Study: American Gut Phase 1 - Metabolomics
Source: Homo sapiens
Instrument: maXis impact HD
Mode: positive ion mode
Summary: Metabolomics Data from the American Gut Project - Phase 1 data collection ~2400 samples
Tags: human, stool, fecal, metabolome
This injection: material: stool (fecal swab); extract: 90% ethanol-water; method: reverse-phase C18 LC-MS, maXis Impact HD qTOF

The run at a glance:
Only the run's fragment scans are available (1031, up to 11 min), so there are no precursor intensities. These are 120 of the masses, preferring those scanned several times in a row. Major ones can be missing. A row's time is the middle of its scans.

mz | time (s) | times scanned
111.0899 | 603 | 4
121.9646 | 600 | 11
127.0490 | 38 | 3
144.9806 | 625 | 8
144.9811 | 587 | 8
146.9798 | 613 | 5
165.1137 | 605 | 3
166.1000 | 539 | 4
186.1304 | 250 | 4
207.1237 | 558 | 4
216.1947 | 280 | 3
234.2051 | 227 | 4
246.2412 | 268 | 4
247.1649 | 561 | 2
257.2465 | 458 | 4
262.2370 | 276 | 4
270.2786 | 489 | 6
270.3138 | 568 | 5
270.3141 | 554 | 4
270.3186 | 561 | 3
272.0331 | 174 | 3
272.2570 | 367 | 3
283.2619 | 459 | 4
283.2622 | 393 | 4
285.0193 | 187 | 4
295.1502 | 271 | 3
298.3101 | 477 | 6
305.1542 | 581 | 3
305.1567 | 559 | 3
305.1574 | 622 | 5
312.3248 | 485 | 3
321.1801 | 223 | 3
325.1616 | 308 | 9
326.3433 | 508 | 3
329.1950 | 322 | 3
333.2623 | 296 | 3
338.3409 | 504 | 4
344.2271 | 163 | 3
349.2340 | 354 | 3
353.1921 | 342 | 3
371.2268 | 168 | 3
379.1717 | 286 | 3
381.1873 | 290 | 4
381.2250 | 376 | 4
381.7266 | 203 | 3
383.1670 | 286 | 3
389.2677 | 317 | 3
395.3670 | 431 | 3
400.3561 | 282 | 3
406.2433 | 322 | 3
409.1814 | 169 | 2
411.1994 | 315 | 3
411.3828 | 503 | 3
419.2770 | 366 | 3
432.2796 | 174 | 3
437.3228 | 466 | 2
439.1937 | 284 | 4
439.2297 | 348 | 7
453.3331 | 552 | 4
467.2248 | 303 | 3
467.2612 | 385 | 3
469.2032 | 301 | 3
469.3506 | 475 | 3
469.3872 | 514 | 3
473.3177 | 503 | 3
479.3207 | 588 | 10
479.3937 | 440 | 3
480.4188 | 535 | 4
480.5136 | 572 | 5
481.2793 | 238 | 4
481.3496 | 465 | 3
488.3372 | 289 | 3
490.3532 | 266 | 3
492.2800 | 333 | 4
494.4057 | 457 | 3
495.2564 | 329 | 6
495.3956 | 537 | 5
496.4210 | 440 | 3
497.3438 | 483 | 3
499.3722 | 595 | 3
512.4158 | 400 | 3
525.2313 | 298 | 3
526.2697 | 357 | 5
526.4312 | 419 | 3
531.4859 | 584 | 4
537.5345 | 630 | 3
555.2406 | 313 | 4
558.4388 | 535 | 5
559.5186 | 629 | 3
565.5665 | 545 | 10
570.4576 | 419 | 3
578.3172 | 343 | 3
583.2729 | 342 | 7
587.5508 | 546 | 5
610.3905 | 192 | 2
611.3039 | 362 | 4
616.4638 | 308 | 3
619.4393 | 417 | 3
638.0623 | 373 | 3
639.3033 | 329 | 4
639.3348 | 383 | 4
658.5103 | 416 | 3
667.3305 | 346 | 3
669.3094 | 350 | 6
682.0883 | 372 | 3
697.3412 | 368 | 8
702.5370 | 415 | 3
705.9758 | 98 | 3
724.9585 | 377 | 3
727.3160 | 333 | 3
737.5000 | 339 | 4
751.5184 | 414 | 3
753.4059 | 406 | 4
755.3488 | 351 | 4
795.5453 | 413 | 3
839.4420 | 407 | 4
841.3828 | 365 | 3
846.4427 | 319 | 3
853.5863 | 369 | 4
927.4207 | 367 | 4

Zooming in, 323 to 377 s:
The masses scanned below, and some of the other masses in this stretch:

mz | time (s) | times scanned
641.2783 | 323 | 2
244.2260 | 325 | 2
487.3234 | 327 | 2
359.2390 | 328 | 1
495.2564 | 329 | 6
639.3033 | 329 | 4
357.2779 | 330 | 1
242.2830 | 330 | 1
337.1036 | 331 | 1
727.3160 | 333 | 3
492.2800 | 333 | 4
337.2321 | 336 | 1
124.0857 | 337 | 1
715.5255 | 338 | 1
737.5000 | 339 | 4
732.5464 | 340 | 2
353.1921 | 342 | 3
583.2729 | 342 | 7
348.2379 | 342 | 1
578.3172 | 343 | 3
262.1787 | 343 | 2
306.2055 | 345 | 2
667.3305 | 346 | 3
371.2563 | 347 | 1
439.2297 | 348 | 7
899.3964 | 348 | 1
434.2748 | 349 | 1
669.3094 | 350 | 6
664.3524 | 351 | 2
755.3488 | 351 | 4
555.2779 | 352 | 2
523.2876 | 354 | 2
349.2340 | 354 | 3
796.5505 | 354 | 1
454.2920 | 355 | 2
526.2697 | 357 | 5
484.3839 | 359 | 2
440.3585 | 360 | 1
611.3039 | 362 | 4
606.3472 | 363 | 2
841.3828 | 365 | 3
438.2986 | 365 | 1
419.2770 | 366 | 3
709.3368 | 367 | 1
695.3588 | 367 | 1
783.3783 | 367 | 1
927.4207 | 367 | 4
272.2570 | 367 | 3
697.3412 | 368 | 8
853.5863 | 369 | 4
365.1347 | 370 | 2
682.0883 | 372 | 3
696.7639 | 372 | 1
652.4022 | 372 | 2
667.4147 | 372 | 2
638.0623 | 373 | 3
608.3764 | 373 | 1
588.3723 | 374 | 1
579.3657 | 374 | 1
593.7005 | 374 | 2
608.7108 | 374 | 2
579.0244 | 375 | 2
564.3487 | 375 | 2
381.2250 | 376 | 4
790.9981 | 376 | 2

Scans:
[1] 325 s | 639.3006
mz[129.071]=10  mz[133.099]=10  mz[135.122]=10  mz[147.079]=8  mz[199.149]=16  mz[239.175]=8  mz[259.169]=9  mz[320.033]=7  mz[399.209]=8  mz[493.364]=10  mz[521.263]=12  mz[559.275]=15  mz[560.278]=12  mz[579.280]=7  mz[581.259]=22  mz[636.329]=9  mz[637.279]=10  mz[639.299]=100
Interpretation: Losses from the precursor: C2H4O2 to 579.280. Best ion formula, uncertain: C30H48NaO13+. This scan alone may not settle the call.

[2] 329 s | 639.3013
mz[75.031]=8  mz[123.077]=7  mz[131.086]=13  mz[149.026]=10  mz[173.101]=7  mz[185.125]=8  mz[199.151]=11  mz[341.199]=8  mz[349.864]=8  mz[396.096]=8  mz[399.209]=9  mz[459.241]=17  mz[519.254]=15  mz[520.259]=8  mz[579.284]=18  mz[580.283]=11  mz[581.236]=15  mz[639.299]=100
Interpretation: Best ion formula, uncertain: C30H48NaO13+. This scan alone may not settle the call.

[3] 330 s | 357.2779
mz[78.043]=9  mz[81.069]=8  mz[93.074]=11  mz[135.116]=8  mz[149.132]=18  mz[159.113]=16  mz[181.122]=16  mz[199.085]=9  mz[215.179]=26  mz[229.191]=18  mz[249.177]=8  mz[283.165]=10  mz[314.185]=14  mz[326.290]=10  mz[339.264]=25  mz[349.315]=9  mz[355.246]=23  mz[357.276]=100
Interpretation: Best ion formula, uncertain: C24H37O2+.

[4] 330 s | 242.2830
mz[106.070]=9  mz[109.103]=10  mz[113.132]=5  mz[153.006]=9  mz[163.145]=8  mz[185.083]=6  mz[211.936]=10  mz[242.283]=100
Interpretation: Best ion formula, uncertain: C16H36N+. This scan alone may not settle the call.

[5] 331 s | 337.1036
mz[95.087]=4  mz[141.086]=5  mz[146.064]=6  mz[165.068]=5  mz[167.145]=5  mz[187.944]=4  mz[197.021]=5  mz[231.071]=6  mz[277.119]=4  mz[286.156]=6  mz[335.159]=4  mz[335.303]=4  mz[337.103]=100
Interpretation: Best ion formula, uncertain: C18H18NaO5+. This scan alone may not settle the call.

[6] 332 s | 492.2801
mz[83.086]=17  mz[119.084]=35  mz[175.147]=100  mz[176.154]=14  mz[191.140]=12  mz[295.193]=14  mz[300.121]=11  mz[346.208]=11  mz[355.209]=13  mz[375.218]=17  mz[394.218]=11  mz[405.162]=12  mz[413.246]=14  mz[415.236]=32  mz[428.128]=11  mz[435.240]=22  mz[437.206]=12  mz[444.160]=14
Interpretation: C23H42NO10+; most likely C23H38O10 as [M+NH4]+. No structure assigned. This scan alone may not settle the call. Estimated probability 0.87.

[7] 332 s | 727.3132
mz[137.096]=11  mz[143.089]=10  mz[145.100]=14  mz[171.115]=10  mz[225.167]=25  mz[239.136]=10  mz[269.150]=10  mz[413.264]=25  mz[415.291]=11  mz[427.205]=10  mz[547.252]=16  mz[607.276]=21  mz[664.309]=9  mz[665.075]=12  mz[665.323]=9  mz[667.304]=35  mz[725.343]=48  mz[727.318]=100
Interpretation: Losses from the precursor: C6H12O6 to 547.252. Best ion formula, uncertain: C33H52NaO16+. This scan alone may not settle the call.

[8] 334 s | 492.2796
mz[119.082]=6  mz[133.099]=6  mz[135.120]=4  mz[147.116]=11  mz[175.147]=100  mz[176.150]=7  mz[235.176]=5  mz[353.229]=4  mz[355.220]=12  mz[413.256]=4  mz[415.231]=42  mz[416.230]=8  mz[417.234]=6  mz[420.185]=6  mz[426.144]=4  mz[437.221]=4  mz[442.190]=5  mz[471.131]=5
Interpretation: The ion is C23H42NO10+. This scan alone may not settle the call.

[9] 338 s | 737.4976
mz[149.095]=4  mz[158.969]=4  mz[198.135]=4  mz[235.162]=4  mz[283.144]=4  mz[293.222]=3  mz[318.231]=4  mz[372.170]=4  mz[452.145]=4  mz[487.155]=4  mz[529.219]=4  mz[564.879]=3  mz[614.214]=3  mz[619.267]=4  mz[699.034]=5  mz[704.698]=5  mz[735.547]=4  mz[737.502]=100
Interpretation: Best ion formula, uncertain: C36H74NaO13+. Another ion of the same compound would help confirm this.

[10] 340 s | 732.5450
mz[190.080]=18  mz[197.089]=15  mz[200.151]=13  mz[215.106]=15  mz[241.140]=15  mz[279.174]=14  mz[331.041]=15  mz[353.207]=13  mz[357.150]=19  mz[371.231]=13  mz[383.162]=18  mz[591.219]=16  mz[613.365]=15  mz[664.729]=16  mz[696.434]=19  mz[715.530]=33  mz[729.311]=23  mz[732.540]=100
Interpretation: Best ion formula, uncertain: C36H78NO13+. This scan alone may not settle the call.

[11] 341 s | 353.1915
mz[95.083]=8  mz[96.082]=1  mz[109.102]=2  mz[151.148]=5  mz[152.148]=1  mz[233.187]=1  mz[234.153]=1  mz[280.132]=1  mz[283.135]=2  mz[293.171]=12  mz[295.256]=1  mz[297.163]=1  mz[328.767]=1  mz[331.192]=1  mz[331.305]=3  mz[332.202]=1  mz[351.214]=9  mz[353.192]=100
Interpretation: Losses from the precursor: C2H4O2 to 293.171. The ion is C17H30NaO6+. This scan alone may not settle the call. Estimated probability 0.92.

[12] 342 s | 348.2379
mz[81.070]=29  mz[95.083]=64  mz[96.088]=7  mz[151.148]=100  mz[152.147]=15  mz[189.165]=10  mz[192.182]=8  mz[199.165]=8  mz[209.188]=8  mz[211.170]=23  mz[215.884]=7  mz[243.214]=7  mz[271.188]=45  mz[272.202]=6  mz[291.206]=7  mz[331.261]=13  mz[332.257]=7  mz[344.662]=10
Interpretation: Best ion formula, uncertain: C17H34NO6+. This scan alone may not settle the call. Estimated probability 0.83.

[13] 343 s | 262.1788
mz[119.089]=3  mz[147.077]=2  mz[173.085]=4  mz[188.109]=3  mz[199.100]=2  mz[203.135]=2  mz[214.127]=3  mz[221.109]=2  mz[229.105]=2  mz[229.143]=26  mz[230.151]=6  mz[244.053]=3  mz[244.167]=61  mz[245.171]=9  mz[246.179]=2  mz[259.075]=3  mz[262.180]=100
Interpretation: Losses from the precursor: H2O to 244.167. The ion is C16H24NO2+. This scan alone may not settle the call.

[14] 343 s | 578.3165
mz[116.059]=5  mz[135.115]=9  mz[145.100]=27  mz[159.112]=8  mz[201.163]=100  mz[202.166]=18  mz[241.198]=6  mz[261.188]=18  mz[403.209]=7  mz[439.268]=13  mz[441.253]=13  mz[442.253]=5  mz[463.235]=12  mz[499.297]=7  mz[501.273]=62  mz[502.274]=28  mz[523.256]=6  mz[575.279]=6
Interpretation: Best ion formula, uncertain: C27H48NO12+. This scan alone may not settle the call. Estimated probability 0.85.

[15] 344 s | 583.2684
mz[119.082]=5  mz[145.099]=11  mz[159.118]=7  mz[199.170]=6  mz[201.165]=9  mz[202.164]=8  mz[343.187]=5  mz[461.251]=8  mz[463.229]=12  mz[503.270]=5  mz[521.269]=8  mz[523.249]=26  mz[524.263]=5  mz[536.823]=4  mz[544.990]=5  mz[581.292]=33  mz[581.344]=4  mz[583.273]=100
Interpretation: Best ion formula, uncertain: C27H44NaO12+. This scan alone may not settle the call.

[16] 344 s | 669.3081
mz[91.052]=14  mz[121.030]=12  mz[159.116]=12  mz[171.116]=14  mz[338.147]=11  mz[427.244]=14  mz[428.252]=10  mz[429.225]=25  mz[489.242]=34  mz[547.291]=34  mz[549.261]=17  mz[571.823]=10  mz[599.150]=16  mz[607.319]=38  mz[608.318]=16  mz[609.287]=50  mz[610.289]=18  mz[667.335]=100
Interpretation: Losses from the precursor: C2H4O2 to 609.287, C6H12O6 to 489.242. Best ion formula, uncertain: C31H50NaO14+. This scan alone may not settle the call. Estimated probability 0.81.

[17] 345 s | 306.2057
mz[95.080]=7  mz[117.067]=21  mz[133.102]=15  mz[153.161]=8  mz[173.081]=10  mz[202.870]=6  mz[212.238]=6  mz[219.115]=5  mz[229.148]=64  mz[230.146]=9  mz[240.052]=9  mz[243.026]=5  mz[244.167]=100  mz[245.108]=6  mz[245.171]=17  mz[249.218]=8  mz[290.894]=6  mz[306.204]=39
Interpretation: Best ion formula, uncertain: C18H28NO3+. This scan alone may not settle the call. Some main peaks are unassigned, so the spectrum may be mixed.

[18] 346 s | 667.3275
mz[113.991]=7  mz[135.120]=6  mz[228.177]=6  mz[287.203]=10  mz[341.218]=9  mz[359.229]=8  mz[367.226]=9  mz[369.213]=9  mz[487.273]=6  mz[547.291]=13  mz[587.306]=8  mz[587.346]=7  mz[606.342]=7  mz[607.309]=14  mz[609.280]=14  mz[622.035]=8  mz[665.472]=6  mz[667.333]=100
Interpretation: Best ion formula, uncertain: C32H52NaO13+. This scan alone may not settle the call.

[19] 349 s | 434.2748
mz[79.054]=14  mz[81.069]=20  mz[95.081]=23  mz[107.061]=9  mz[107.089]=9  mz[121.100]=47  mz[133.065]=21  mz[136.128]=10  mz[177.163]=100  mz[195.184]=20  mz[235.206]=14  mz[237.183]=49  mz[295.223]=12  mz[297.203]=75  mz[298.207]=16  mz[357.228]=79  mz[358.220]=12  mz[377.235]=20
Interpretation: C21H40NO8+; most likely C21H36O8 as [M+NH4]+. No structure assigned. Estimated probability 0.93. Class: Carboxylic acids and derivatives.
Possible structures for C21H36O8 [M+NH4]+ (probability):
[7-acetyloxy-4,4-bis(3-acetyloxypropyl)heptyl] acetate, CC(=O)OCCCC(CCCOC(C)=O)(CCCOC(C)=O)CCCOC(C)=O 0.07
[(2S,3S,4R)-2,3,4-triacetyloxytridecyl] acetate, CCCCCCCCCC(OC(C)=O)C(OC(C)=O)C(COC(C)=O)OC(C)=O 0.05
none of these 0.88

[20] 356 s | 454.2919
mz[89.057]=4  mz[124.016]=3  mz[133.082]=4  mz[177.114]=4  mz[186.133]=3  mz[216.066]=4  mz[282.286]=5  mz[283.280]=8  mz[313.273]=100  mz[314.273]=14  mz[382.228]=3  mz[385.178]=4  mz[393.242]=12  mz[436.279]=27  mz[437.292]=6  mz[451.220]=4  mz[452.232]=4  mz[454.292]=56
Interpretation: Level 3: LPE 16:0 | C21H44NO7P | [M+H]+.

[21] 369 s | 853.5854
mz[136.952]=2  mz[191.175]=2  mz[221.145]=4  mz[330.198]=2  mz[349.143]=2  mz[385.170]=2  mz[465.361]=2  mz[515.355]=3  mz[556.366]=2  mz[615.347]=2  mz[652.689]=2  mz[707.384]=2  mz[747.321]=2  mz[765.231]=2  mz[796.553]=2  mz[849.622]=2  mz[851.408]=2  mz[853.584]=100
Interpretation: Best ion formula, uncertain: C42H86NaO15+. Another ion of the same compound would help confirm this.

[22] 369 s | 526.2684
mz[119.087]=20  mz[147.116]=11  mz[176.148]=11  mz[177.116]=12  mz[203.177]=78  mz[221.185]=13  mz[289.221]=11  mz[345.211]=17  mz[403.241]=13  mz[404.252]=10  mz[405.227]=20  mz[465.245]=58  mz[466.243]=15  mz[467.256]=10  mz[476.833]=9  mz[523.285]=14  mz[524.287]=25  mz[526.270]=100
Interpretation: Small ions: 147.116 C11H15+.

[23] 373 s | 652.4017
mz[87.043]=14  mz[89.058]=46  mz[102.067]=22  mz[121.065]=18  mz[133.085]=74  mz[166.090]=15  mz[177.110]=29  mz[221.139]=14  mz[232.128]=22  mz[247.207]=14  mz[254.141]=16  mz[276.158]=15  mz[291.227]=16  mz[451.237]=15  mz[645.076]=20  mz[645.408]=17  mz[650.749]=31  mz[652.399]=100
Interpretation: Small ions: 87.043 C4H7O2+.

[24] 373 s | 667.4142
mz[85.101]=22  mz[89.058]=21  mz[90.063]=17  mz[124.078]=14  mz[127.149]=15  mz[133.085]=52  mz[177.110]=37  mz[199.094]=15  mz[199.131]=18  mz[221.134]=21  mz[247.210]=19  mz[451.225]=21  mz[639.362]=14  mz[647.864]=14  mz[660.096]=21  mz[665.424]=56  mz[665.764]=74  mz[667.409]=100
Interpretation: Small ions: 127.149 C9H19+, 85.101 C6H13+.

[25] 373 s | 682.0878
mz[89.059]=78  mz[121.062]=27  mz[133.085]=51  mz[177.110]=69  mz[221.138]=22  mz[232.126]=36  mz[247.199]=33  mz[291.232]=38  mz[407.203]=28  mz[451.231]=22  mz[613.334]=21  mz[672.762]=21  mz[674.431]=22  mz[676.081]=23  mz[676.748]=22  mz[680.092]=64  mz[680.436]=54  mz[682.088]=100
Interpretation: Small ions: 89.059 C4H9O2+.

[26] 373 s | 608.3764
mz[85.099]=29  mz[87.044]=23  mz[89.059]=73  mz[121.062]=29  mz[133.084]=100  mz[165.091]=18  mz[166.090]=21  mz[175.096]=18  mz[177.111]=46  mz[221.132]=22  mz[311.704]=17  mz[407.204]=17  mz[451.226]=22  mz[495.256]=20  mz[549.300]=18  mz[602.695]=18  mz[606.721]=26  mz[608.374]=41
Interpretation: Losses from the precursor: C3H9N to 549.300. Small ions: 89.059 C4H9O2+, 87.044 C4H7O2+.

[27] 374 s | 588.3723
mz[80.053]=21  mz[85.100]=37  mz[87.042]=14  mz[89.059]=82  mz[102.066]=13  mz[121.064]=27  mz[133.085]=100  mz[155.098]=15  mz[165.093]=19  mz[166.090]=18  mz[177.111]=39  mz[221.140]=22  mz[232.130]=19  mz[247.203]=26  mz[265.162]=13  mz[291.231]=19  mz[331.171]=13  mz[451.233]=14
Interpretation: Small ions: 102.066 C3H8N3O+, 89.059 C4H9O2+.

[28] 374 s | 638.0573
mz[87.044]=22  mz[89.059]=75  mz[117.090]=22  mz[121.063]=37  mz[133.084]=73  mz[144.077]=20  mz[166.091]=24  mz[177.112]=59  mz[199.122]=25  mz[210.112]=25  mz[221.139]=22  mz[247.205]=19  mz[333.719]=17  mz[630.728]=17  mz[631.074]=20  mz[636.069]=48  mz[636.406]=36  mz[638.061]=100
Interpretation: Small ions: 89.059 C4H9O2+, 87.044 C4H7O2+.

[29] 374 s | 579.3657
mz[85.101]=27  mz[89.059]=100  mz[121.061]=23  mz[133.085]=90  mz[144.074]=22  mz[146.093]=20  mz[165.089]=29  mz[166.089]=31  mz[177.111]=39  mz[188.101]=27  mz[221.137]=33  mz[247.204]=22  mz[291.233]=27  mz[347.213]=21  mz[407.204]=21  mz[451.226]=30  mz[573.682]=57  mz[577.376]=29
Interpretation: Small ions: 89.059 C4H9O2+, 85.101 C6H13+.

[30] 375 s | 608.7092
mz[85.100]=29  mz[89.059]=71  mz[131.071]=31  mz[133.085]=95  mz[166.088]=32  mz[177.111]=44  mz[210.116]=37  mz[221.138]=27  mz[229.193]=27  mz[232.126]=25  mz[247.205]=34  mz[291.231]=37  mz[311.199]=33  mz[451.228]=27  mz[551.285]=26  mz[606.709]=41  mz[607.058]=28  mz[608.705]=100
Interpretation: Small ions: 89.059 C4H9O2+.

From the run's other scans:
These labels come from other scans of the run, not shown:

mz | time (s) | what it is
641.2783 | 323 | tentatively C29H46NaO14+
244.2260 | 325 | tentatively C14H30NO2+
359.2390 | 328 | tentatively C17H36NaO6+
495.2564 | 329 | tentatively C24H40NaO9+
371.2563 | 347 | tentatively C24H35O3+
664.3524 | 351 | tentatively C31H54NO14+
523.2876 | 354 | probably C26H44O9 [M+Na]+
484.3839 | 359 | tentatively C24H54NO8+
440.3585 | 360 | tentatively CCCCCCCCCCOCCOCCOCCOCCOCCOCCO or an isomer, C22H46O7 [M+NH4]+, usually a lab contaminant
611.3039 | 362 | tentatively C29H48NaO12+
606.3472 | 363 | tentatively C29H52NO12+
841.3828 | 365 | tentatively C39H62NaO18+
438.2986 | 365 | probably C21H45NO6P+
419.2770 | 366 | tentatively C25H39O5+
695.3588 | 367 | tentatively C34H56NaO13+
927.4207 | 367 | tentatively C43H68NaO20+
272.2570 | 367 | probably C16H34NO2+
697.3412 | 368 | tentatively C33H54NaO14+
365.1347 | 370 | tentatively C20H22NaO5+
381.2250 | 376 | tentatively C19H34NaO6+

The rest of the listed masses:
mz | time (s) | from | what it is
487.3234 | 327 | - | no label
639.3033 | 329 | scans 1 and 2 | tentatively C30H48NaO13+
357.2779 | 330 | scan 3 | tentatively C24H37O2+
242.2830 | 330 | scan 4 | tentatively C16H36N+
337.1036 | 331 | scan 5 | tentatively C18H18NaO5+
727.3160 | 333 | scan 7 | tentatively C33H52NaO16+
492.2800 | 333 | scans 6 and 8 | probably C23H38O10 [M+NH4]+
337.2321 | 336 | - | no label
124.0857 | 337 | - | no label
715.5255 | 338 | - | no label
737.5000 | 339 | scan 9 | tentatively C36H74NaO13+
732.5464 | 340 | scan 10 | tentatively C36H78NO13+
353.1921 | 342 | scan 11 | probably C17H30NaO6+
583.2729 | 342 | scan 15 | tentatively C27H44NaO12+
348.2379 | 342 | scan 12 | tentatively C17H34NO6+
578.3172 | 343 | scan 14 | tentatively C27H48NO12+
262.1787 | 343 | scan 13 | probably C16H24NO2+
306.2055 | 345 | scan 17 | tentatively C18H28NO3+ (the spectrum may be mixed)
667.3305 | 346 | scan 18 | tentatively C32H52NaO13+
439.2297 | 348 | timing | probably [M+Na]+ of the molecule that gives 434.2748 (C21H36O8)
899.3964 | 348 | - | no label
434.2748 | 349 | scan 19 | probably C21H36O8 [M+NH4]+
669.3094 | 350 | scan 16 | tentatively C31H50NaO14+
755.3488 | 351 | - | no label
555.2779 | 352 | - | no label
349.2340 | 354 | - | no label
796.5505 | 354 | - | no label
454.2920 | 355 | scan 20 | LPE 16:0, C21H44NO7P [M+H]+
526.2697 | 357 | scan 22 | no label
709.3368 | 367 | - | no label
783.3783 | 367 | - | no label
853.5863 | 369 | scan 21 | tentatively C42H86NaO15+
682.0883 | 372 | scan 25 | no label
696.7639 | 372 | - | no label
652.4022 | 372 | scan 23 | no label
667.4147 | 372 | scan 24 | no label
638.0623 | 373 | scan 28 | no label
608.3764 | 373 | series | probably a PEG-type polymer or detergent, one of a series 44.026 Da apart in neutral mass
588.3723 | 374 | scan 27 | no label
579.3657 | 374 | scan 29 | no label
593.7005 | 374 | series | probably a PEG-type polymer or detergent, one of a series 44.026 Da apart in neutral mass
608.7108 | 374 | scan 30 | no label
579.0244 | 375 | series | probably a PEG-type polymer or detergent, one of a series 44.026 Da apart in neutral mass
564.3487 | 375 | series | probably a PEG-type polymer or detergent, one of a series 44.026 Da apart in neutral mass
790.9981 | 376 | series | probably a PEG-type polymer or detergent, one of a series 44.026 Da apart in neutral mass

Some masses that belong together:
- At 349 s, 2 masses probably come from one molecule, C21H36O8: 434.2748 [M+NH4]+ and 439.2297 [M+Na]+.